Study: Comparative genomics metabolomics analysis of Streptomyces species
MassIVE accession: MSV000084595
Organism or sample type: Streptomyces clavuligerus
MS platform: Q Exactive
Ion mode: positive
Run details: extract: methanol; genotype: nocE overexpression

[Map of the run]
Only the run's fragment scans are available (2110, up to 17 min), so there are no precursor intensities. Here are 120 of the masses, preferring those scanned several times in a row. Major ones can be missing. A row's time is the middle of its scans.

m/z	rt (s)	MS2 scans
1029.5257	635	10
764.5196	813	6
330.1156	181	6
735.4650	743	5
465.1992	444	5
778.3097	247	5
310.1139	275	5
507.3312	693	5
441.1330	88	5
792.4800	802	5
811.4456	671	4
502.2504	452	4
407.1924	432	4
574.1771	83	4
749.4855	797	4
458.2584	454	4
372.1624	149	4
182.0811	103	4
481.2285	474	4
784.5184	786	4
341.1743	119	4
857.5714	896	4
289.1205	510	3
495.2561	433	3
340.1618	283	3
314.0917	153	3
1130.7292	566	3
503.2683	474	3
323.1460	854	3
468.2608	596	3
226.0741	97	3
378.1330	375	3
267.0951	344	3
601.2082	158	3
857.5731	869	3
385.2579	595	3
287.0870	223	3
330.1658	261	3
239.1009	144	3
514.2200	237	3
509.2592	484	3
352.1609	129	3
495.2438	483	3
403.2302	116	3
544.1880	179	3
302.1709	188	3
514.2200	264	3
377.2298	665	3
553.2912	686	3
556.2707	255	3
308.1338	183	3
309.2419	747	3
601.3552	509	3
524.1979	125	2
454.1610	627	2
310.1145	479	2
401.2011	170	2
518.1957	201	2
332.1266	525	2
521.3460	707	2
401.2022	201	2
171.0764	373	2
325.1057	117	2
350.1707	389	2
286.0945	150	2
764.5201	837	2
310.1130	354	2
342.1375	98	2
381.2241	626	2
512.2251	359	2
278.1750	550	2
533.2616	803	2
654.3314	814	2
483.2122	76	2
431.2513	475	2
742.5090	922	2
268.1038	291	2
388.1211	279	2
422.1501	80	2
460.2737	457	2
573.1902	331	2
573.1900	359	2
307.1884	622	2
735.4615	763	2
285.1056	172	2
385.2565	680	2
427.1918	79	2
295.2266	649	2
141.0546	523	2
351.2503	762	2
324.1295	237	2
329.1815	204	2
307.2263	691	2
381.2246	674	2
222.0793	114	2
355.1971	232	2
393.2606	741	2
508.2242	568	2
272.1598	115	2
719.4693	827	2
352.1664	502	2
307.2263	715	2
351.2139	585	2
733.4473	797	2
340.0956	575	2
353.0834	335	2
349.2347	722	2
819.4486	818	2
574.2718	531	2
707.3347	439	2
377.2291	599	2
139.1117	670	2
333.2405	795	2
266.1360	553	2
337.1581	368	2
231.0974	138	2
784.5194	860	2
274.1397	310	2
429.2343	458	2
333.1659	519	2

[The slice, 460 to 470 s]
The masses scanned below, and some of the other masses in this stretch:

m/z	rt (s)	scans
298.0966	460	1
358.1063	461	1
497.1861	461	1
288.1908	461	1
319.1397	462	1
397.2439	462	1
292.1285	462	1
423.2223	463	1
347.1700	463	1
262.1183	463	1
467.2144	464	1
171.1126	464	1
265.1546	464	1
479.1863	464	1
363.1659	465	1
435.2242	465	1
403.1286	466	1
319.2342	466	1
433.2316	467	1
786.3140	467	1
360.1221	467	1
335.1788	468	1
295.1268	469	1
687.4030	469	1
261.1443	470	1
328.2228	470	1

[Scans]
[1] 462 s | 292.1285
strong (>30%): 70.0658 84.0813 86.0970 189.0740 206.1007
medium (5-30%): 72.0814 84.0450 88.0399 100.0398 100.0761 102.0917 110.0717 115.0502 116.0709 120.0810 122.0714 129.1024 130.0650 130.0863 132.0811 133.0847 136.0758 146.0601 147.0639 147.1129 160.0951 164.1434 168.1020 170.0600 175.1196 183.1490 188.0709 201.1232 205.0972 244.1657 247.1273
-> Formula candidates: C14H18N3O4+, score 0.13. Small ions: 147.1129 C6H15N2O2+, 136.0758 C8H10NO+, 132.0811 C9H10N+, 130.0863 C6H12NO2+, 130.0650 C9H8N+, 129.1024 C6H13N2O+, 122.0714 C6H8N3+, 120.0810 C8H10N+, 116.0709 C5H10NO2+, 115.0502 C4H7N2O2+, 110.0717 C5H8N3+, 102.0917 C5H12NO+, 100.0761 C5H10NO+, 100.0398 C4H6NO2+, 88.0399 C3H6NO2+, 86.0970 C5H12N+, 84.0813 C5H10N+, 84.0450 C4H6NO+, 72.0814 C4H10N+, 70.0658 C4H8N+.

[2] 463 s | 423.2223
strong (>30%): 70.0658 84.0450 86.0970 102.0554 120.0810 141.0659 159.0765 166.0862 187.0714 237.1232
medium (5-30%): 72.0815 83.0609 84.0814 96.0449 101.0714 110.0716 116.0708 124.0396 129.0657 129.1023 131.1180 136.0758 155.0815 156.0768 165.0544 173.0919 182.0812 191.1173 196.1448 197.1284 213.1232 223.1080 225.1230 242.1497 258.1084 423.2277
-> Tentative composition C18H32N4NaO6+. This ion alone may not settle the call. Confidence 0.61.
Peak assignments: 70.0658 = C4H8N+ | 72.0815 = C4H10N+ | 83.0609 = C4H7N2+ | 84.0450 = C4H6NO+ | 84.0814 = C5H10N+ | 86.0970 = C5H12N+ | 96.0449 = C5H6NO+ | 101.0714 = C4H9N2O+ | 102.0554 = C4H8NO2+ | 110.0716 = C5H8N3+ | 116.0708 = C5H10NO2+ | 120.0810 = C8H10N+ | 124.0396 = C6H6NO2+ | 129.0657 = C5H9N2O2+ | 129.1023 = C6H13N2O+ | 131.1180 = C6H15N2O+ | 136.0758 = C8H10NO+ | 141.0659 = C6H9N2O2+ | 155.0815 = C7H11N2O2+ | 156.0768 = C6H10N3O2+ | 159.0765 = C6H11N2O3+ | 165.0544 = C9H9O3+ | 166.0862 = C9H12NO2+ | 173.0919 = C7H13N2O3+ | 182.0812 = C9H12NO3+ | 187.0714 = C7H11N2O4+ | 196.1448 = C10H18N3O+ | 197.1284 = C10H17N2O2+ | 213.1232 = C10H17N2O3+ | 223.1080 = C11H15N2O3+ | 225.1230 = C11H17N2O3+ (C7H15N2NaO3 lost) | 237.1232 = C12H17N2O3+ (C6H15N2NaO3 lost) | 242.1497 = C11H20N3O3+ (C7H12NNaO3 lost) | 258.1084 = C10H16N3O5+ (C8H16NNaO lost)

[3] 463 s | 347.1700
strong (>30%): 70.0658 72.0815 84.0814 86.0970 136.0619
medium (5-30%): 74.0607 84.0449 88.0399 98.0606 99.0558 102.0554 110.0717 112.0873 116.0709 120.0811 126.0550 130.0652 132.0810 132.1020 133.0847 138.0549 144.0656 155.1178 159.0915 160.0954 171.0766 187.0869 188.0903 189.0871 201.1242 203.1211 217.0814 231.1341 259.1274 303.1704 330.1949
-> Small ions: 171.0766 C7H11N2O3+, 155.1178 C8H15N2O+, 144.0656 C6H10NO3+, 138.0549 C7H8NO2+, 136.0619 C5H6N5+, 132.1020 C6H14NO2+, 132.0810 C9H10N+, 130.0652 C9H8N+, 126.0550 C6H8NO2+, 120.0811 C8H10N+, 116.0709 C5H10NO2+, 112.0873 C5H10N3+, 110.0717 C5H8N3+, 102.0554 C4H8NO2+, 99.0558 C4H7N2O+, 98.0606 C5H8NO+, 88.0399 C3H6NO2+, 86.0970 C5H12N+, 84.0814 C5H10N+, 84.0449 C4H6NO+, 74.0607 C3H8NO+.

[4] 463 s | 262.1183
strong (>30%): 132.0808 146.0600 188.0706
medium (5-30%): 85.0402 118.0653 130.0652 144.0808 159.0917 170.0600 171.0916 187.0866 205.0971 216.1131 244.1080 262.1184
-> Tentatively Glycyl-tryptophan, NCC(=O)NC(Cc1c[nH]c2ccccc12)C(=O)O or a related isomer (C13H15N3O3, [M+H]+). Confidence 0.68.
Peak assignments: 85.0402 = C3H5N2O+ (C10H11NO2 lost) | 118.0653 = C8H8N+ (C5H8N2O3 lost) | 130.0652 = C9H8N+ (C4H8N2O3 lost) | 132.0808 = C9H10N+ (C4H6N2O3 lost) | 144.0808 = C10H10N+ (C3H6N2O3 lost) | 146.0600 = C9H8NO+ (C4H8N2O2 lost) | 159.0917 = C10H11N2+ (C3H5NO3 lost) | 170.0600 = C11H8NO+ (C2H8N2O2 lost) | 171.0916 = C11H11N2+ (C2H5NO3 lost) | 187.0866 = C11H11N2O+ (C2H5NO2 lost) | 188.0706 = C11H10NO2+ (C2H6N2O lost) | 205.0971 = C11H13N2O2+ (C2H3NO lost) | 216.1131 = C12H14N3O+ (CH2O2 lost) | 244.1080 = C13H14N3O2+ (H2O lost) | 262.1184 = C13H16N3O3+ (precursor)

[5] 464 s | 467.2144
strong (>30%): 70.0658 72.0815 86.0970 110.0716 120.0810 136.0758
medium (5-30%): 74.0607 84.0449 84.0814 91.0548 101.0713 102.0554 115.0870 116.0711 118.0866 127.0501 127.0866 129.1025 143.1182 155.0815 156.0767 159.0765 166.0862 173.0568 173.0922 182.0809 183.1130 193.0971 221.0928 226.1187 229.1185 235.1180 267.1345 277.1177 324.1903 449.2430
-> Tentative composition C21H31N4O8+. Confidence 0.66.
Peak assignments: 70.0658 = C4H8N+ | 72.0815 = C4H10N+ | 74.0607 = C3H8NO+ | 84.0449 = C4H6NO+ | 84.0814 = C5H10N+ | 86.0970 = C5H12N+ | 91.0548 = C7H7+ | 101.0713 = C4H9N2O+ | 102.0554 = C4H8NO2+ | 110.0716 = C5H8N3+ | 115.0870 = C5H11N2O+ | 116.0711 = C5H10NO2+ | 118.0866 = C5H12NO2+ | 120.0810 = C8H10N+ | 127.0501 = C5H7N2O2+ | 127.0866 = C6H11N2O+ | 129.1025 = C6H13N2O+ | 136.0758 = C8H10NO+ | 143.1182 = C7H15N2O+ | 155.0815 = C7H11N2O2+ | 156.0767 = C6H10N3O2+ | 159.0765 = C6H11N2O3+ | 166.0862 = C9H12NO2+ | 173.0568 = C6H9N2O4+ | 173.0922 = C7H13N2O3+ | 182.0809 = C9H12NO3+ | 183.1130 = C9H15N2O2+ | 193.0971 = C10H13N2O2+ | 221.0928 = C11H13N2O3+ | 226.1187 = C10H16N3O3+ | 229.1185 = C10H17N2O4+ | 235.1180 = C10H19O6+ | 267.1345 = C13H19N2O4+

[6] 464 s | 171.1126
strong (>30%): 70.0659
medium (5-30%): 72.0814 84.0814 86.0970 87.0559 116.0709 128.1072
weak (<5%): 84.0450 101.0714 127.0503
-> Composition C8H15N2O2+; not identified further. Confidence 0.99.
Peak assignments: 70.0659 = C4H8N+ (C4H7NO2 lost) | 72.0814 = C4H10N+ (C4H5NO2 lost) | 84.0450 = C4H6NO+ (C4H9NO lost) | 84.0814 = C5H10N+ (C3H5NO2 lost) | 86.0970 = C5H12N+ (C3H3NO2 lost) | 87.0559 = C3H7N2O+ (C5H8O lost) | 101.0714 = C4H9N2O+ (C4H6O lost) | 116.0709 = C5H10NO2+ (C3H5N lost) | 127.0503 = C5H7N2O2+ (C3H8 lost) | 128.1072 = C7H14NO+ (HNCO lost)

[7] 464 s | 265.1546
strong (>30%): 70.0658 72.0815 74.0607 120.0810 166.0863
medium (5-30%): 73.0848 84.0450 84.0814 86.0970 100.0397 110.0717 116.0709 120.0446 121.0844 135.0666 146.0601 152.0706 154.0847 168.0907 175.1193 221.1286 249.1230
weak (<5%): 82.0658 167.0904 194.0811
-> Tentatively Valylphenylalanine, CC(C)C(N)C(=O)NC(Cc1ccccc1)C(=O)O or a related isomer (C14H20N2O3, [M+H]+). Confidence 0.51.
Peak assignments: 70.0658 = C4H8N+ (C10H13NO3 lost) | 72.0815 = C4H10N+ (C10H11NO3 lost) | 74.0607 = C3H8NO+ (C11H13NO2 lost) | 82.0658 = C5H8N+ (C9H13NO3 lost) | 84.0450 = C4H6NO+ (C10H15NO2 lost) | 84.0814 = C5H10N+ (C9H11NO3 lost) | 86.0970 = C5H12N+ (C9H9NO3 lost) | 100.0397 = C4H6NO2+ (C10H15NO lost) | 116.0709 = C5H10NO2+ (C9H11NO lost) | 120.0446 = C7H6NO+ (C7H15NO2 lost) | 120.0810 = C8H10N+ (C6H11NO3 lost) | 146.0601 = C9H8NO+ (C5H13NO2 lost) | 152.0706 = C8H10NO2+ (C6H11NO lost) | 166.0863 = C9H12NO2+ (C5H9NO lost) | 194.0811 = C10H12NO3+ (C4H9N lost) | 221.1286 = C12H17N2O2+ (C2H4O lost) | 249.1230 = C13H17N2O3+ (CH4 lost)

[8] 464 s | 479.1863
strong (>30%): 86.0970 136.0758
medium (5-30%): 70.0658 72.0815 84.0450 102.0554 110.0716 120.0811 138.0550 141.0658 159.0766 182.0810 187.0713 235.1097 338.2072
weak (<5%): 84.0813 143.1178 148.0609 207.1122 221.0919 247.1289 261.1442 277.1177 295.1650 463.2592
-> Tentatively (NAG)(NAM)-None, CC(=O)NC1C(OC2C(CO)OC(O)C(NC(C)=O)C2OC(C)C(=O)O)OC(CO)C(O)C1O or a related isomer (C19H32N2O13, [M+H-H2O]+). A better scan would help confirm this. Confidence 0.53.
Peak assignments: 70.0658 = C4H8N+ | 72.0815 = C4H10N+ | 84.0450 = C4H6NO+ | 84.0813 = C5H10N+ | 86.0970 = C5H12N+ | 102.0554 = C4H8NO2+ | 120.0811 = C8H10N+ | 136.0758 = C8H10NO+ | 138.0550 = C7H8NO2+ | 141.0658 = C6H9N2O2+ | 143.1178 = C7H15N2O+ | 148.0609 = C5H10NO4+ | 159.0766 = C6H11N2O3+ | 182.0810 = C9H12NO3+ | 187.0713 = C7H11N2O4+ | 221.0919 = C11H13N2O3+ | 247.1289 = C10H19N2O5+ | 261.1442 = C11H21N2O5+ | 295.1650 = C15H23N2O4+ (C4H8O8 lost)
Structure candidates, most likely first: (NAG)(NAM)-None, CC(=O)NC1C(OC2C(CO)OC(O)C(NC(C)=O)C2OC(C)C(=O)O)OC(CO)C(O)C1O as [M+H-H2O]+, p=0.30 | (NAG)(anNAM)-None, CC(=O)NC1C(OC2C3COC(O3)C(NC(C)=O)C2OC(C)C(=O)O)OC(CO)C(O)C1O as [M+H]+, p=0.05 | beta-MurNAc-(1->4)-GlcpNAc, CC(=O)NC1C(O)OC(CO)C(OC2OC(CO)C(O)C(OC(C)C(=O)O)C2NC(C)=O)C1O as [M+H-H2O]+, p=0.04 | something else, p=0.61

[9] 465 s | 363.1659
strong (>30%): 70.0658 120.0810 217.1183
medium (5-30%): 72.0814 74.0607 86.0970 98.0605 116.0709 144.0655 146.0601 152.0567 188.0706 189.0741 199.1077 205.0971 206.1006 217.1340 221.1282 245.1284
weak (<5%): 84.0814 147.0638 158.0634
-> Tentative composition C17H23N4O5+. Confidence 0.57.
Peak assignments: 70.0658 = C4H8N+ | 72.0814 = C4H10N+ | 74.0607 = C3H8NO+ | 84.0814 = C5H10N+ | 86.0970 = C5H12N+ | 98.0605 = C5H8NO+ | 116.0709 = C5H10NO2+ | 120.0810 = C8H10N+ | 144.0655 = C6H10NO3+ | 146.0601 = C9H8NO+ | 152.0567 = C4H10NO5+ | 188.0706 = C11H10NO2+ (C6H13N3O3 lost) | 199.1077 = C9H15N2O3+ (C8H8N2O2 lost) | 205.0971 = C11H13N2O2+ (C6H10N2O3 lost) | 217.1183 = C9H17N2O4+ (C8H6N2O lost) | 217.1340 = C13H17N2O+ (C4H6N2O4 lost) | 221.1282 = C12H17N2O2+ (C5H6N2O3 lost) | 245.1284 = C14H17N2O2+ (C3H6N2O3 lost)

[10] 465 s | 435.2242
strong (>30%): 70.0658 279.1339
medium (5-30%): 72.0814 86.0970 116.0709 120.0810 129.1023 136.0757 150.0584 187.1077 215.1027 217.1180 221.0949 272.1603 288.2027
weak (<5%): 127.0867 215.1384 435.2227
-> C21H31N4O6+; most likely C21H30N4O6 as [M+H]+. No structure assigned. Confidence 0.95.
Peak assignments: 70.0658 = C4H8N+ | 72.0814 = C4H10N+ | 86.0970 = C5H12N+ | 116.0709 = C5H10NO2+ | 120.0810 = C8H10N+ | 127.0867 = C6H11N2O+ | 129.1023 = C6H13N2O+ | 136.0757 = C8H10NO+ | 187.1077 = C8H15N2O3+ | 215.1027 = C9H15N2O4+ | 217.1180 = C9H17N2O4+ | 272.1603 = C12H22N3O4+ (C9H9NO2 lost) | 279.1339 = C14H19N2O4+ (C7H12N2O2 lost) | 435.2227 = C21H31N4O6+ (precursor)

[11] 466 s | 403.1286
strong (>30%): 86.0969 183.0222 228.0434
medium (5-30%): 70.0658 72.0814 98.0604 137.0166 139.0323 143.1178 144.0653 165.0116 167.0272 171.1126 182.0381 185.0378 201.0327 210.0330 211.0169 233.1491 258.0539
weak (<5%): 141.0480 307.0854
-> Small ions: 143.1178 C7H15N2O+, 98.0604 C5H8NO+, 86.0969 C5H12N+, 72.0814 C4H10N+, 70.0658 C4H8N+.

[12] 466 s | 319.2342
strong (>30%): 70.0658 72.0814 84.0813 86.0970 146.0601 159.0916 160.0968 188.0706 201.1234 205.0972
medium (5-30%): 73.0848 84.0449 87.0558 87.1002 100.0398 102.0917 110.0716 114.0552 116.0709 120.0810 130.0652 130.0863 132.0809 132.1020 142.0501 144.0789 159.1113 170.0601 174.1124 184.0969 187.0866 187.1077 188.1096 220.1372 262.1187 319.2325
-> C14H31N4O4+; most likely C14H30N4O4 as [M+H]+. No structure assigned. A better scan would help confirm this. Confidence 0.84.
Peak assignments: 70.0658 = C4H8N+ | 72.0814 = C4H10N+ | 84.0449 = C4H6NO+ | 84.0813 = C5H10N+ | 86.0970 = C5H12N+ | 87.0558 = C3H7N2O+ | 100.0398 = C4H6NO2+ | 102.0917 = C5H12NO+ | 110.0716 = C5H8N3+ | 114.0552 = C5H8NO2+ | 116.0709 = C5H10NO2+ | 120.0810 = C8H10N+ | 130.0652 = C9H8N+ | 130.0863 = C6H12NO2+ (C8H19N3O2 lost) | 132.0809 = C9H10N+ | 132.1020 = C6H14NO2+ (C8H17N3O2 lost) | 142.0501 = C6H8NO3+ | 146.0601 = C9H8NO+ | 159.0916 = C10H11N2+ | 160.0968 = C7H14NO3+ (C7H17N3O lost) | 170.0601 = C11H8NO+ | 174.1124 = C8H16NO3+ (C6H15N3O lost) | 187.1077 = C8H15N2O3+ (C6H16N2O lost) | 201.1234 = C9H17N2O3+ (C5H14N2O lost) | 319.2325 = C14H31N4O4+ (precursor)
Structure candidates for C14H30N4O4 [M+H]+, most likely first: NCCCCCN(O)C(=O)CCC(=O)NCCCCCNO (in silico), p=0.14 | NCCCCCN(O)C(=O)CCC(=O)N(O)CCCCCN (in silico), p=0.03 | something else, p=0.83

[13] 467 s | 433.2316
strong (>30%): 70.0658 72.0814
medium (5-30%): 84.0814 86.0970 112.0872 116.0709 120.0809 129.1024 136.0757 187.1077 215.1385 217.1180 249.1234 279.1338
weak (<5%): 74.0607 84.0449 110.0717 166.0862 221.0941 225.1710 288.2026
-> Small ions: 136.0757 C8H10NO+, 129.1024 C6H13N2O+, 120.0809 C8H10N+, 116.0709 C5H10NO2+, 112.0872 C5H10N3+, 86.0970 C5H12N+, 84.0814 C5H10N+, 72.0814 C4H10N+, 70.0658 C4H8N+.

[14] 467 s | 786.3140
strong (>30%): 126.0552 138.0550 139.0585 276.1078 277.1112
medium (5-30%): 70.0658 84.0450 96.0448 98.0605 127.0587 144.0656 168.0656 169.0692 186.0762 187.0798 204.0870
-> Small ions: 168.0656 C8H10NO3+, 144.0656 C6H10NO3+, 138.0550 C7H8NO2+, 126.0552 C6H8NO2+, 98.0605 C5H8NO+, 96.0448 C5H6NO+, 84.0450 C4H6NO+.

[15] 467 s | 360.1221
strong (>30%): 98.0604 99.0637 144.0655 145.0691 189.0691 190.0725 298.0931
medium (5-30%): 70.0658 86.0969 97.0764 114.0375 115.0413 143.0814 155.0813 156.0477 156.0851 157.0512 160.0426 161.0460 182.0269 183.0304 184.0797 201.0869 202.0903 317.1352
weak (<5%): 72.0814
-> Tentatively Isopenicillin N, CC1(C)SC2C(NC(=O)CCCC(N)C(=O)O)C(=O)N2C1C(=O)O or a related isomer (C14H21N3O6S, [M+H]+). Confidence 0.53.
Peak assignments: 70.0658 = C4H8N+ | 72.0814 = C4H10N+ | 86.0969 = C5H12N+ | 97.0764 = C5H9N2+ | 98.0604 = C5H8NO+ | 114.0375 = C5H8NS+ | 143.0814 = C6H11N2O2+ | 144.0655 = C6H10NO3+ | 145.0691 = C7H13OS+ | 155.0813 = C7H11N2O2+ | 156.0477 = C7H10NOS+ | 156.0851 = C8H14NS+ | 160.0426 = C6H10NO2S+ | 182.0269 = C8H8NO2S+ (C6H14N2O4 lost) | 184.0797 = C9H14NOS+ (C5H8N2O5 lost) | 189.0691 = C7H13N2O2S+ (C7H9NO4 lost) | 201.0869 = C8H13N2O4+ (C6H9NO2S lost) | 202.0903 = C9H16NO2S+ (C5H6N2O4 lost)

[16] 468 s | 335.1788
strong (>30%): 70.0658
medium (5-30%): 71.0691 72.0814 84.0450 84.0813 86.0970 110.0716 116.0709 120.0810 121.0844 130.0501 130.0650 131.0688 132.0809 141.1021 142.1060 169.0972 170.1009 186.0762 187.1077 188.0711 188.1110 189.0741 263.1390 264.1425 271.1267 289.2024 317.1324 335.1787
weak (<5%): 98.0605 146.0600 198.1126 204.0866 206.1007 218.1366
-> Formula candidates: C18H27N2O2S+, score 0.41. Small ions: 169.0972 C8H13N2O2+, 141.1021 C7H13N2O+, 132.0809 C9H10N+, 130.0650 C9H8N+, 130.0501 C5H8NO3+, 120.0810 C8H10N+, 116.0709 C5H10NO2+, 110.0716 C5H8N3+, 86.0970 C5H12N+, 84.0813 C5H10N+, 84.0450 C4H6NO+, 72.0814 C4H10N+, 70.0658 C4H8N+.

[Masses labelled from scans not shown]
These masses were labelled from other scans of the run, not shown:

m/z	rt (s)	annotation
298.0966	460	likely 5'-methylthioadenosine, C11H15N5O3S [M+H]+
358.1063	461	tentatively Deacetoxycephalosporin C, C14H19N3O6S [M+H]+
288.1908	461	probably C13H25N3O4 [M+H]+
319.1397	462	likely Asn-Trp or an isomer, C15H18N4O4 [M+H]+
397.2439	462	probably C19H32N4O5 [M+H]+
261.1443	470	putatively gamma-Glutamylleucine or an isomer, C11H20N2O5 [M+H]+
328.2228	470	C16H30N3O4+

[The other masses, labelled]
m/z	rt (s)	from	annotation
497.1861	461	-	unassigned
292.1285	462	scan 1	unassigned
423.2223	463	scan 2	tentatively C18H32N4NaO6+
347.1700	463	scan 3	unassigned
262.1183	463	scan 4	tentatively Glycyl-tryptophan or an isomer, C13H15N3O3 [M+H]+
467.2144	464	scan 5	tentatively C21H31N4O8+
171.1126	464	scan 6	C8H15N2O2+
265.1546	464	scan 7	tentatively Valylphenylalanine or an isomer, C14H20N2O3 [M+H]+
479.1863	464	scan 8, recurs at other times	tentatively (NAG)(NAM)-None or an isomer, C19H32N2O13 [M+H-H2O]+ (perhaps background, or a peak's tail)
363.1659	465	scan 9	tentatively C17H23N4O5+
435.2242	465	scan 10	probably C21H30N4O6 [M+H]+
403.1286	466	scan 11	unassigned
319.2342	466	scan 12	probably C14H30N4O4 [M+H]+
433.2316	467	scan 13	unassigned
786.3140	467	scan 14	unassigned
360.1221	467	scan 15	tentatively Isopenicillin N or an isomer, C14H21N3O6S [M+H]+
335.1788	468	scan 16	unassigned
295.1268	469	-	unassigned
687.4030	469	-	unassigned